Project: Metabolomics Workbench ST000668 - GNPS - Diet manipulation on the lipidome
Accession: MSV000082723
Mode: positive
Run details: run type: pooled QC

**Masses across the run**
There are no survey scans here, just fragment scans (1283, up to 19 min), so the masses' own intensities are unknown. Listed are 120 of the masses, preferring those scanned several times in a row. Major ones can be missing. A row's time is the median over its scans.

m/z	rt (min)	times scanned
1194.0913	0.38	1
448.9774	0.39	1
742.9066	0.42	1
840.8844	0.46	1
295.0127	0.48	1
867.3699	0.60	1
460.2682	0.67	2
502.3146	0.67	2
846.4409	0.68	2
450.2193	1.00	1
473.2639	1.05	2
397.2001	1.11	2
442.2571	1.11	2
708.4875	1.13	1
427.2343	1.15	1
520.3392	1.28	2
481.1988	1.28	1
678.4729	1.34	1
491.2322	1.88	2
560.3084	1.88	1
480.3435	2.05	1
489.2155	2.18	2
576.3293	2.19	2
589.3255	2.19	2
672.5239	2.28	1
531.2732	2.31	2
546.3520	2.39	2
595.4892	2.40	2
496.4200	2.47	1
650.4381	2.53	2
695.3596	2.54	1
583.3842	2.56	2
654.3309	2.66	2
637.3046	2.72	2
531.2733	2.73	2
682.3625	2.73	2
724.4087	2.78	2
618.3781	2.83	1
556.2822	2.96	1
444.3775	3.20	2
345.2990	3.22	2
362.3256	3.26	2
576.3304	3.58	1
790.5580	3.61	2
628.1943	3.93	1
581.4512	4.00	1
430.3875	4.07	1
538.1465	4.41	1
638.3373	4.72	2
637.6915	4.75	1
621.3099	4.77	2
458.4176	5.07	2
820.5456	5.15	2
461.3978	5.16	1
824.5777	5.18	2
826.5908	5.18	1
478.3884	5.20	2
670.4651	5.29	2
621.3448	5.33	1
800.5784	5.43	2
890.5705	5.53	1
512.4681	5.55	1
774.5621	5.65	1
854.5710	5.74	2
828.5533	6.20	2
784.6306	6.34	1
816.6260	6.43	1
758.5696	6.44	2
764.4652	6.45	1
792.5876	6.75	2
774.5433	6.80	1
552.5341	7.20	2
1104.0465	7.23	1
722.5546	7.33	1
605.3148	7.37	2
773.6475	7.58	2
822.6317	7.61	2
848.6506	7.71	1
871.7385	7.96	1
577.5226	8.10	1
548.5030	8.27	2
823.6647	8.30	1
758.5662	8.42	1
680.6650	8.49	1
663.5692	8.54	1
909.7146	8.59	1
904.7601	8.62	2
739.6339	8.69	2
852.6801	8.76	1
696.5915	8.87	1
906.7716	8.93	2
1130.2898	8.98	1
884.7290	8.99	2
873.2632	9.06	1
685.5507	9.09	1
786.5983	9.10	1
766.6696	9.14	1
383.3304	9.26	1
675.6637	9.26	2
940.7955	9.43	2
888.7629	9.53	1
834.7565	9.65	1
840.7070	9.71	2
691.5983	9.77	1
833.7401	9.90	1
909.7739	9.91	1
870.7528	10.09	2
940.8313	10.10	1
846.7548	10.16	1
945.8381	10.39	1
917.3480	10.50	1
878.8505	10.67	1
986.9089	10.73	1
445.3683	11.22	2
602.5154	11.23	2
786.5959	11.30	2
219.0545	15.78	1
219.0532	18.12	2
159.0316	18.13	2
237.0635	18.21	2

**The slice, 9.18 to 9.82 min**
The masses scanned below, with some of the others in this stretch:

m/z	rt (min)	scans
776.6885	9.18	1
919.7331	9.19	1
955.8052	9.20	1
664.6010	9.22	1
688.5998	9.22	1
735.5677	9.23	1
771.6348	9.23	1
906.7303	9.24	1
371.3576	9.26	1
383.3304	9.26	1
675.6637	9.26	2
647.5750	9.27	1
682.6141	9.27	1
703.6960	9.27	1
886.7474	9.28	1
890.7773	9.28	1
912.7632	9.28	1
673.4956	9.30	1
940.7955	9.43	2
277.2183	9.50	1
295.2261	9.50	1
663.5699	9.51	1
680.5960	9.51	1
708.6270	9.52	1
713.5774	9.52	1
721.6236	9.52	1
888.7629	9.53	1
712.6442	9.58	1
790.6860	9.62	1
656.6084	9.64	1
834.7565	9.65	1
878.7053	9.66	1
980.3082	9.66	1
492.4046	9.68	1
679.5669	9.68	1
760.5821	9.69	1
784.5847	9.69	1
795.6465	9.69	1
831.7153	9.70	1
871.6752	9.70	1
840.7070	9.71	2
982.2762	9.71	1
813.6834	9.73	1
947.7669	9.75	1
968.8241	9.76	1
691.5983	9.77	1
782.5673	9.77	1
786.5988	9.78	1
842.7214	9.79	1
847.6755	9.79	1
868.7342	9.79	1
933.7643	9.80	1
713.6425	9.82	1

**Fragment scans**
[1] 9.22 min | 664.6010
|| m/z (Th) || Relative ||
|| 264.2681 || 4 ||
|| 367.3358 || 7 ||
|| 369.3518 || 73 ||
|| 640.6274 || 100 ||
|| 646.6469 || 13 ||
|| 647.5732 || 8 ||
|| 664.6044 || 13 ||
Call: Level 3: CE 18:3 | C45H74O2 | [M+NH4]+.
Peaks:
- 264.2681 C18H34N+
- 367.3358 C27H43+
- 369.3518 C27H45+
- 647.5732 C45H75O2+ (loss of NH3)
- 664.6044 precursor

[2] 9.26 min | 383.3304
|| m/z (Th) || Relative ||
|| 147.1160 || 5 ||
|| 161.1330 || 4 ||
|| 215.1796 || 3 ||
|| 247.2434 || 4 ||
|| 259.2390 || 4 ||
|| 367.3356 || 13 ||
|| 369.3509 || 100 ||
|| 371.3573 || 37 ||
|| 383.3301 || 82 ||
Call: Ion formula C27H43O+; adduct and structure open. This scan alone may not settle the call. Some main peaks are unassigned, so the spectrum may be mixed.

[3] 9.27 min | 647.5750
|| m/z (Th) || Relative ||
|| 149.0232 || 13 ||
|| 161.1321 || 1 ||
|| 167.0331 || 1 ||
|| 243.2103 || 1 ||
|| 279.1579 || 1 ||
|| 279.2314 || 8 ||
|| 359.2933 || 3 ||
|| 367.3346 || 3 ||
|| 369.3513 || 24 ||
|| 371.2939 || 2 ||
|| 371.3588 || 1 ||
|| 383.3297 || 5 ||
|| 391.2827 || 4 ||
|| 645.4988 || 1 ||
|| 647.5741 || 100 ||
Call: Elutes with scan 1, and together they fit one molecule, C45H74O2, as [M+NH4]+ there and [M+H]+ here. The ion is then C45H75O2+.
Peaks:
- 279.2314 C18H31O2+
- 359.2933 C24H39O2+
- 367.3346 C27H43+
- 369.3513 C27H45+
- 371.2939 C25H39O2+
- 383.3297 C27H43O+
- 647.5741 precursor

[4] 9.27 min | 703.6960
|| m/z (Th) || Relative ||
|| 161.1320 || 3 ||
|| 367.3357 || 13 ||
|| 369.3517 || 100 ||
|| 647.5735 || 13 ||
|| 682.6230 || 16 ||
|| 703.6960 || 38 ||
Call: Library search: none. Formula candidates: C47H91O3+, score 0.56. If right, neutral C47H90O3, [M+H]+. If C47H91O3+: peaks explained: 369.3517 C27H45+, 367.3357 C27H43+.

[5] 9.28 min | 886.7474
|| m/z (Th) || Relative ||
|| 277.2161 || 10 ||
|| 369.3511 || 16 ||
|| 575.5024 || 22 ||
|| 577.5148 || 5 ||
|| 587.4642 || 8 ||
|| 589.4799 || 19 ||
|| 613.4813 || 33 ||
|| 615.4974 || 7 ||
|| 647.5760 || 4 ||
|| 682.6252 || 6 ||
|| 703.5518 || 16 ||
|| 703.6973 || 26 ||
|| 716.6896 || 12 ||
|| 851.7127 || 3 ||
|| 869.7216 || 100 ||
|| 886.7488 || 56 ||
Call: Ion formula probably C55H100NO7+.
Peaks:
- 277.2161 C18H29O2+
- 369.3511 C27H45+
- 575.5024 C37H67O4+
- 577.5148 C37H69O4+
- 587.4642 C37H63O5+
- 589.4799 C37H65O5+
- 613.4813 C39H65O5+
- 615.4974 C39H67O5+
- 703.5518 C43H75O7+
- 703.6973 C47H91O3+
- 716.6896 C47H90NO3+
- 869.7216 C55H97O7+ (loss of NH3)
- 886.7488 precursor

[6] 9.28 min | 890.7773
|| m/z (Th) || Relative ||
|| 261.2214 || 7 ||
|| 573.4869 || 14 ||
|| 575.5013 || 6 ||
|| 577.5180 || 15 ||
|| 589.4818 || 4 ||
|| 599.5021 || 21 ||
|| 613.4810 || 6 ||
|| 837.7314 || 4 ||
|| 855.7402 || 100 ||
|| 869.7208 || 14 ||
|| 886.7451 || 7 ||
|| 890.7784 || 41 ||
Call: Ion C55H104NO7+, likely [M+NH4]+ of C55H100O7; structure open. (p = 0.96). Class: Glycerolipids.
Peaks:
- 261.2214 C18H29O+
- 573.4869 C37H65O4+
- 575.5013 C37H67O4+
- 577.5180 C37H69O4+
- 837.7314 C55H97O5+ (loss of 2 H2O + NH3)
- 855.7402 C55H99O6+ (loss of H2O + NH3)
- 890.7784 precursor

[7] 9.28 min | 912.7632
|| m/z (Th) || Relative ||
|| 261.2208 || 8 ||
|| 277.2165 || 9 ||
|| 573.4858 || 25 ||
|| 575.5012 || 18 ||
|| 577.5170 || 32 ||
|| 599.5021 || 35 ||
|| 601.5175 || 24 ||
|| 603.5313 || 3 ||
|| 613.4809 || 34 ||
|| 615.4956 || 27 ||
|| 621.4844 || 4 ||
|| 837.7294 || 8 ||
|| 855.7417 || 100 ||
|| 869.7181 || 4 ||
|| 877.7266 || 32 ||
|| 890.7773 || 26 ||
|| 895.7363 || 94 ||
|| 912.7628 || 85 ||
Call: Ion formula C55H103NNaO7+; adduct and structure open. This ion alone may not settle the call. (p = 0.97).
Peaks:
- 261.2208 C18H29O+
- 277.2165 C18H29O2+
- 613.4809 C37H66NaO5+
- 837.7294 C53H98NaO5+ (loss of C2H5NO2)
- 895.7363 C55H100NaO7+ (loss of NH3)
- 912.7628 precursor

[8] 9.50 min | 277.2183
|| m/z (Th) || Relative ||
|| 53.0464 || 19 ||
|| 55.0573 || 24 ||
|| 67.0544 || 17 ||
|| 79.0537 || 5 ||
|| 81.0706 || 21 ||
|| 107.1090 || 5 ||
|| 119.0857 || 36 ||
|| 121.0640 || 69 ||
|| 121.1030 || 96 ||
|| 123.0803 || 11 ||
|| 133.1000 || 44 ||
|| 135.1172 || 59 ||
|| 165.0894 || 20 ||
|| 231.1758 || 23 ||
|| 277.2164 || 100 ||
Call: Ion formula probably C18H29O2+. This scan alone may not settle the call. (p = 0.85).
Peaks:
- 67.0544 C5H7+
- 79.0537 C6H7+
- 81.0706 C6H9+
- 119.0857 C9H11+
- 121.0640 C8H9O+
- 123.0803 C8H11O+
- 133.1000 C10H13+
- 135.1172 C10H15+
- 231.1758 C16H23O+ (loss of C2H6O)
- 277.2164 precursor

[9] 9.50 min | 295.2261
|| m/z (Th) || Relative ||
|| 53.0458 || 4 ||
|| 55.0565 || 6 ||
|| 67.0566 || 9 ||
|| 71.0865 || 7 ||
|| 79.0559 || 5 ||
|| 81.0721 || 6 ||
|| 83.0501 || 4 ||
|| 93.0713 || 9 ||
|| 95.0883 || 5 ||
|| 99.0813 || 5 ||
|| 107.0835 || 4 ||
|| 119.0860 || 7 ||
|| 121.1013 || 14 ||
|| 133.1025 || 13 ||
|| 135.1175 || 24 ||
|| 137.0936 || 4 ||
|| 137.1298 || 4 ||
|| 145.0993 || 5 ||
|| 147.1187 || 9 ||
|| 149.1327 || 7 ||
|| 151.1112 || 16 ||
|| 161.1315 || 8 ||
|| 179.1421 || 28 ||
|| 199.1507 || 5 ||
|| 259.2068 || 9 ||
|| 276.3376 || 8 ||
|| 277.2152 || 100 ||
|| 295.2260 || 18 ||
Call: Ion formula C18H31O3+; adduct and structure open. (p = 1.00).
Peaks:
- 71.0865 C5H11+
- 83.0501 C5H7O+
- 99.0813 C6H11O+
- 119.0860 C9H11+
- 121.1013 C9H13+
- 135.1175 C10H15+
- 149.1327 C11H17+
- 151.1112 C10H15O+
- 161.1315 C12H17+
- 179.1421 C12H19O+
- 259.2068 C18H27O+ (loss of 2 H2O)
- 277.2152 C18H29O2+ (loss of H2O)
- 295.2260 precursor

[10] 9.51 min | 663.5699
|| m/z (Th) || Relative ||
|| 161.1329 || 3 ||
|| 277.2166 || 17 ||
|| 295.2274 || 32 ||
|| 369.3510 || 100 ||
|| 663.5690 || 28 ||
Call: Ion C45H75O3+, likely [M+H]+ of C45H74O3; structure open. (p = 1.00). Class: Steroids and steroid derivatives.
Peaks:
- 277.2166 C18H29O2+
- 295.2274 C18H31O3+
- 369.3510 C27H45+
- 663.5690 precursor
Candidates for C45H74O3 [M+H]+, with the chance of each:
- CCCCCc1oc(CCCCCCC(=O)OC2CCC3(C)C(=CCC4C3CCC3(C)C(C(C)CCCC(C)C)CCC43)C2)c(C)c1C, p=14%
- not listed, p=86%

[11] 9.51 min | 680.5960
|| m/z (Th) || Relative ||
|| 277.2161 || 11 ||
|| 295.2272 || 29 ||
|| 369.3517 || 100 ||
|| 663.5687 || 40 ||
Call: Appears at about the same time as scan 10, and the two masses fit one molecule, C45H74O3, as [M+H]+ there and [M+NH4]+ here. The ion is then C45H78NO3+.
Peaks:
- 277.2161 C18H29O2+
- 295.2272 C18H31O3+
- 369.3517 C27H45+
- 663.5687 C45H75O3+ (loss of NH3)
Candidates for C45H74O3 [M+NH4]+, with the chance of each:
- CCCCCc1oc(CCCCCCC(=O)OC2CCC3(C)C(=CCC4C3CCC3(C)C(C(C)CCCC(C)C)CCC43)C2)c(C)c1C, p=14%
- CCCc1oc(CCCCCCCCC(=O)OC2CCC3(C)C(=CCC4C3CCC3(C)C(C(C)CCCC(C)C)CCC43)C2)c(C)c1C, p=10%
- not listed, p=76%

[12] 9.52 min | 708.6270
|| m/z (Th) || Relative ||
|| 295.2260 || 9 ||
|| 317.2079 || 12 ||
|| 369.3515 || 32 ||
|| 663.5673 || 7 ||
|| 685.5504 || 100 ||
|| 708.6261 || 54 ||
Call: Ion C47H82NO3+, likely [M+NH4]+ of C47H78O3; structure open. Some main peaks are unassigned, so the spectrum may be mixed.

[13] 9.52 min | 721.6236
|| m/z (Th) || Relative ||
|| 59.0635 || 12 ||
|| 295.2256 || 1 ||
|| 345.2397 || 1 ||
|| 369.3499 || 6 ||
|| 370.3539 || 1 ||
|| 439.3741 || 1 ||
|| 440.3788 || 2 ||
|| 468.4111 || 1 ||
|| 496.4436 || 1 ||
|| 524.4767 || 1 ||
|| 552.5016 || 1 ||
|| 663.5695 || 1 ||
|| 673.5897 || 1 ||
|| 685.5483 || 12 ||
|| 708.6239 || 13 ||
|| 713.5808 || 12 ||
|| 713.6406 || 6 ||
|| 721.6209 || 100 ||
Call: Ion formula C47H81N2O3+; adduct and structure open. This ion alone may not settle the call.

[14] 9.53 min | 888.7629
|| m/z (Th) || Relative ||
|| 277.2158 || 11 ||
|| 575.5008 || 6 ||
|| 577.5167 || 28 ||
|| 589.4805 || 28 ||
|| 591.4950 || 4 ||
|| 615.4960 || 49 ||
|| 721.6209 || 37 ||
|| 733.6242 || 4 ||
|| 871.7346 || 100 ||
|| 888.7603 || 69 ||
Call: Ion formula C55H102NO7+; adduct and structure open. (p = 0.96). Class: Glycerolipids.
Peaks:
- 277.2158 C18H29O2+
- 575.5008 C37H67O4+
- 577.5167 C37H69O4+
- 589.4805 C37H65O5+
- 615.4960 C39H67O5+
- 721.6209 C44H83NO6+•
- 871.7346 C55H99O7+ (loss of NH3)
- 888.7603 precursor

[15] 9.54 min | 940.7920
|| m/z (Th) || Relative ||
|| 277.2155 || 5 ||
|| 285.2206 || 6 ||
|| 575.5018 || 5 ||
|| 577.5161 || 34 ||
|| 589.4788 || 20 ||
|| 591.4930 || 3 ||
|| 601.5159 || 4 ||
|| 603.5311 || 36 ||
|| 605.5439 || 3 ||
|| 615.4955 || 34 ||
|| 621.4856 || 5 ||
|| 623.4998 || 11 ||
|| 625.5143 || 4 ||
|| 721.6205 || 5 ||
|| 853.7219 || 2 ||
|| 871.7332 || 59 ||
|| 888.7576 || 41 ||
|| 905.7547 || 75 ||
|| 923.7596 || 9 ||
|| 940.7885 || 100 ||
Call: Ion formula probably C59H106NO7+.
Peaks:
- 277.2155 C18H29O2+
- 285.2206 C20H29O+
- 575.5018 C37H67O4+
- 577.5161 C37H69O4+
- 589.4788 C37H65O5+
- 601.5159 C39H69O4+
- 603.5311 C39H71O4+
- 615.4955 C39H67O5+
- 623.4998 C41H67O4+
- 625.5143 C41H69O4+
- 871.7332 C55H99O7+ (loss of C4H7N)
- 888.7576 C59H100O5+•
- 905.7547 C59H101O6+ (loss of H2O + NH3)
- 940.7885 precursor

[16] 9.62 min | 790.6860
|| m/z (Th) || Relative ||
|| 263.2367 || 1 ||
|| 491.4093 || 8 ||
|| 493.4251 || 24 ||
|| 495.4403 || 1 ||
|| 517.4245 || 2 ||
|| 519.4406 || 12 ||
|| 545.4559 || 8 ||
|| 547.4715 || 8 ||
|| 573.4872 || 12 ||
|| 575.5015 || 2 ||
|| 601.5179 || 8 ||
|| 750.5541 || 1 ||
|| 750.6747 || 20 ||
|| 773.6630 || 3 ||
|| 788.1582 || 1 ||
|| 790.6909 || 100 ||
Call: Ion formula C49H92NO6+; adduct and structure open. (p = 1.00). Class: Glycerolipids.
Peaks:
- 491.4093 C31H55O4+
- 493.4251 C31H57O4+
- 517.4245 C33H57O4+
- 519.4406 C33H59O4+
- 545.4559 C35H61O4+
- 547.4715 C35H63O4+
- 573.4872 C37H65O4+
- 575.5015 C37H67O4+
- 601.5179 C39H69O4+
- 773.6630 C49H89O6+ (loss of NH3)
- 790.6909 precursor

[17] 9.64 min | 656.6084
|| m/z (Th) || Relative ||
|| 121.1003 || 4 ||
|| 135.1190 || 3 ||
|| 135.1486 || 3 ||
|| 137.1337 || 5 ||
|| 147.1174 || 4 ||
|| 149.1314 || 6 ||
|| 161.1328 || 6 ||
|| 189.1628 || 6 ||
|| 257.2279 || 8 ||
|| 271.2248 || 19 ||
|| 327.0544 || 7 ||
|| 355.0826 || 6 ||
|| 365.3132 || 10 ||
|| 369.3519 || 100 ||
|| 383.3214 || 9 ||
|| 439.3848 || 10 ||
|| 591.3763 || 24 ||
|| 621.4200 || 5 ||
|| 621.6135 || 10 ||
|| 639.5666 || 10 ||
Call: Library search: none. Formula candidates: C42H78N3O2+, score 0.18. Low-mass fragments fit 161.1328 C12H17+.

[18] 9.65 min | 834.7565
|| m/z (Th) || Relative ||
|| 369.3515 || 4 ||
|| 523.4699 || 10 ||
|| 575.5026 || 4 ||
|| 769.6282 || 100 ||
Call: Ion formula probably C52H100NO6+. Some main peaks are unassigned, so the spectrum may be mixed.

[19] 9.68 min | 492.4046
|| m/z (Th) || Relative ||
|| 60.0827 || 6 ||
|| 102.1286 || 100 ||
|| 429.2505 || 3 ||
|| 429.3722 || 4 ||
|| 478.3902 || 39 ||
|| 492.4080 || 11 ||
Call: Ion formula probably C30H54NO4+. (p = 0.50).
Peaks:
- 102.1286 C6H16N+
- 429.3722 C29H49O2+ (loss of CH5NO2)
- 478.3902 C29H52NO4+ (loss of CH2)
- 492.4080 precursor

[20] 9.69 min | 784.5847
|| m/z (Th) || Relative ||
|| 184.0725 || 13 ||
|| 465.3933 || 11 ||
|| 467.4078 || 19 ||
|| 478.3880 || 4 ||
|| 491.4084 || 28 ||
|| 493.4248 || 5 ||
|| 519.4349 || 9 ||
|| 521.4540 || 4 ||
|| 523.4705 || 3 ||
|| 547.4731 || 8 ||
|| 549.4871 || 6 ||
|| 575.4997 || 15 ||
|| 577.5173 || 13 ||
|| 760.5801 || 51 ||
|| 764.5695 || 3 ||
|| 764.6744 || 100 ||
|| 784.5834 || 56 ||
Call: Ion formula probably C44H83NO8P+. This scan alone may not settle the call.

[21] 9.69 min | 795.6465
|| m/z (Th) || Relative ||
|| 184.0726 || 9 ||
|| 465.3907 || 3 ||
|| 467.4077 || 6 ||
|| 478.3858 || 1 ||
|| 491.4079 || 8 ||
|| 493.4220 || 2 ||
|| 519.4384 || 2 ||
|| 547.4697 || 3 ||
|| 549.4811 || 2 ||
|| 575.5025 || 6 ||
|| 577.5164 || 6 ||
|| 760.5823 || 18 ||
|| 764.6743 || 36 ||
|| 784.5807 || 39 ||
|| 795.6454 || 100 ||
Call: Ion formula probably C49H88NaO6+. This ion alone may not settle the call.

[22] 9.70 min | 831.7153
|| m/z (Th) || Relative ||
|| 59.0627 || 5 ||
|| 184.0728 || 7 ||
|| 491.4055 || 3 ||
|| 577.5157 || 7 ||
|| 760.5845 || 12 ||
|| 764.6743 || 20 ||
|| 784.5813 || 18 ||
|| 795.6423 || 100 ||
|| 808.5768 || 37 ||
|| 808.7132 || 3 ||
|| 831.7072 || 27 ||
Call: Ion formula probably C51H95N2O6+. This ion alone may not settle the call. Some main peaks are unassigned, so the spectrum may be mixed.

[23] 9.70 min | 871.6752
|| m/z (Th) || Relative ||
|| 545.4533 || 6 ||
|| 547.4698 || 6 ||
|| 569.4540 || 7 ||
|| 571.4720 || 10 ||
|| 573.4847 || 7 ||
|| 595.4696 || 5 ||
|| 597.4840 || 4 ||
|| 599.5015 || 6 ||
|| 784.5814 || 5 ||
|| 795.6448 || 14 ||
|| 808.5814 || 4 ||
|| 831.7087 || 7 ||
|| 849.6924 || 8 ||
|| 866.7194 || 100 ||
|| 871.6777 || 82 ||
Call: Ion formula probably C55H92NaO6+. Some main peaks are unassigned, so the spectrum may be mixed.

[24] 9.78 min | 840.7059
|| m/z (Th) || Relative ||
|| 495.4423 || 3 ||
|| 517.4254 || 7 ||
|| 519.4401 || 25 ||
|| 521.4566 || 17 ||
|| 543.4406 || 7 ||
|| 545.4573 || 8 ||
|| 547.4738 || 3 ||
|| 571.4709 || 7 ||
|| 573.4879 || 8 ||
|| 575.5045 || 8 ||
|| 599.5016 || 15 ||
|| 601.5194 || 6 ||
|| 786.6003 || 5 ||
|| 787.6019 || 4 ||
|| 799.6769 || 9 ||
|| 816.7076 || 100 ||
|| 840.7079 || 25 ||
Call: Ion formula probably C53H94NO6+.

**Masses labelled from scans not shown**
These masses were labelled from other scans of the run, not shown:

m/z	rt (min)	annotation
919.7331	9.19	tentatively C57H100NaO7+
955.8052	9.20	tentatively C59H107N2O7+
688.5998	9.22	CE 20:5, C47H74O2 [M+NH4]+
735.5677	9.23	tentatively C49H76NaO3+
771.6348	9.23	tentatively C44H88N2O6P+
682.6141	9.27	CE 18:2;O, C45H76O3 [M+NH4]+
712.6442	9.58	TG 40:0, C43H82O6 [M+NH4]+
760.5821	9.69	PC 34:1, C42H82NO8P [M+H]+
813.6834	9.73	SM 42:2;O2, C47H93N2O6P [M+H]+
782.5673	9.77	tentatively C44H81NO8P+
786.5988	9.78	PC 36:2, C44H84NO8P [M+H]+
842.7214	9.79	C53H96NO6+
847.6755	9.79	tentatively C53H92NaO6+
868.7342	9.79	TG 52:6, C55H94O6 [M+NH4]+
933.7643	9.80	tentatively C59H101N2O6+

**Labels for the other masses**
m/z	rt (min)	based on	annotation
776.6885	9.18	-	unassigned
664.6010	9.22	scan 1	CE 18:3, C45H74O2 [M+NH4]+
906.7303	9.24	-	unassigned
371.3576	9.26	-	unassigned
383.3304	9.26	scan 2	probably C27H43O+ (the spectrum may be mixed)
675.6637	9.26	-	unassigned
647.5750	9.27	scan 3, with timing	probably [M+H]+ of the molecule that gives 664.6010 (CE 18:3)
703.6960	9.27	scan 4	unassigned
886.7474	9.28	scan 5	tentatively C55H100NO7+
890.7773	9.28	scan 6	probably C55H100O7 [M+NH4]+
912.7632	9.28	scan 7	probably C55H103NNaO7+
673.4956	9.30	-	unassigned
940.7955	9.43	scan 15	tentatively C59H106NO7+
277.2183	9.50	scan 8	tentatively C18H29O2+
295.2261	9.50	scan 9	C18H31O3+
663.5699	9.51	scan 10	probably C45H74O3 [M+H]+
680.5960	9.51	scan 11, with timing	probably [M+NH4]+ of the molecule that gives 663.5699 (C45H74O3)
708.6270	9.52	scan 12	probably C47H78O3 [M+NH4]+ (the spectrum may be mixed)
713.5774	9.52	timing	probably [M+Na]+ of the molecule that gives 708.6270 (C47H78O3)
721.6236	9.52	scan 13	probably C47H81N2O3+
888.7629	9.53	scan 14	C55H102NO7+
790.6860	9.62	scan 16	C49H92NO6+
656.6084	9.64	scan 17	unassigned
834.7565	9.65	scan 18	tentatively C52H100NO6+ (the spectrum may be mixed)
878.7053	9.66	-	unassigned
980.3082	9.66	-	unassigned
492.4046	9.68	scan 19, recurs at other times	tentatively C30H54NO4+ (perhaps background, or a peak's tail)
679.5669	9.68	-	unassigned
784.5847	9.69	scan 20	tentatively C44H83NO8P+
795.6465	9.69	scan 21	tentatively C49H88NaO6+
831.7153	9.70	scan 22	tentatively C51H95N2O6+ (the spectrum may be mixed)
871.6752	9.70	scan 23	tentatively C55H92NaO6+ (the spectrum may be mixed)
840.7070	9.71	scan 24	tentatively C53H94NO6+
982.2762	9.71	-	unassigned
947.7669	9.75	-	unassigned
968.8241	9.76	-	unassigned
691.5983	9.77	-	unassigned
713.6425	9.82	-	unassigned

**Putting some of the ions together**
- At 9.22 min, 2 masses probably come from one molecule, CE 18:3 (C45H74O2): 664.6010 [M+NH4]+ and 647.5750 [M+H]+.
- At 9.51 min, 2 masses probably come from one molecule, C45H74O3: 663.5699 [M+H]+ and 680.5960 [M+NH4]+.
- At 9.52 min, 2 masses probably come from one molecule, C47H78O3: 708.6270 [M+NH4]+ and 713.5774 [M+Na]+.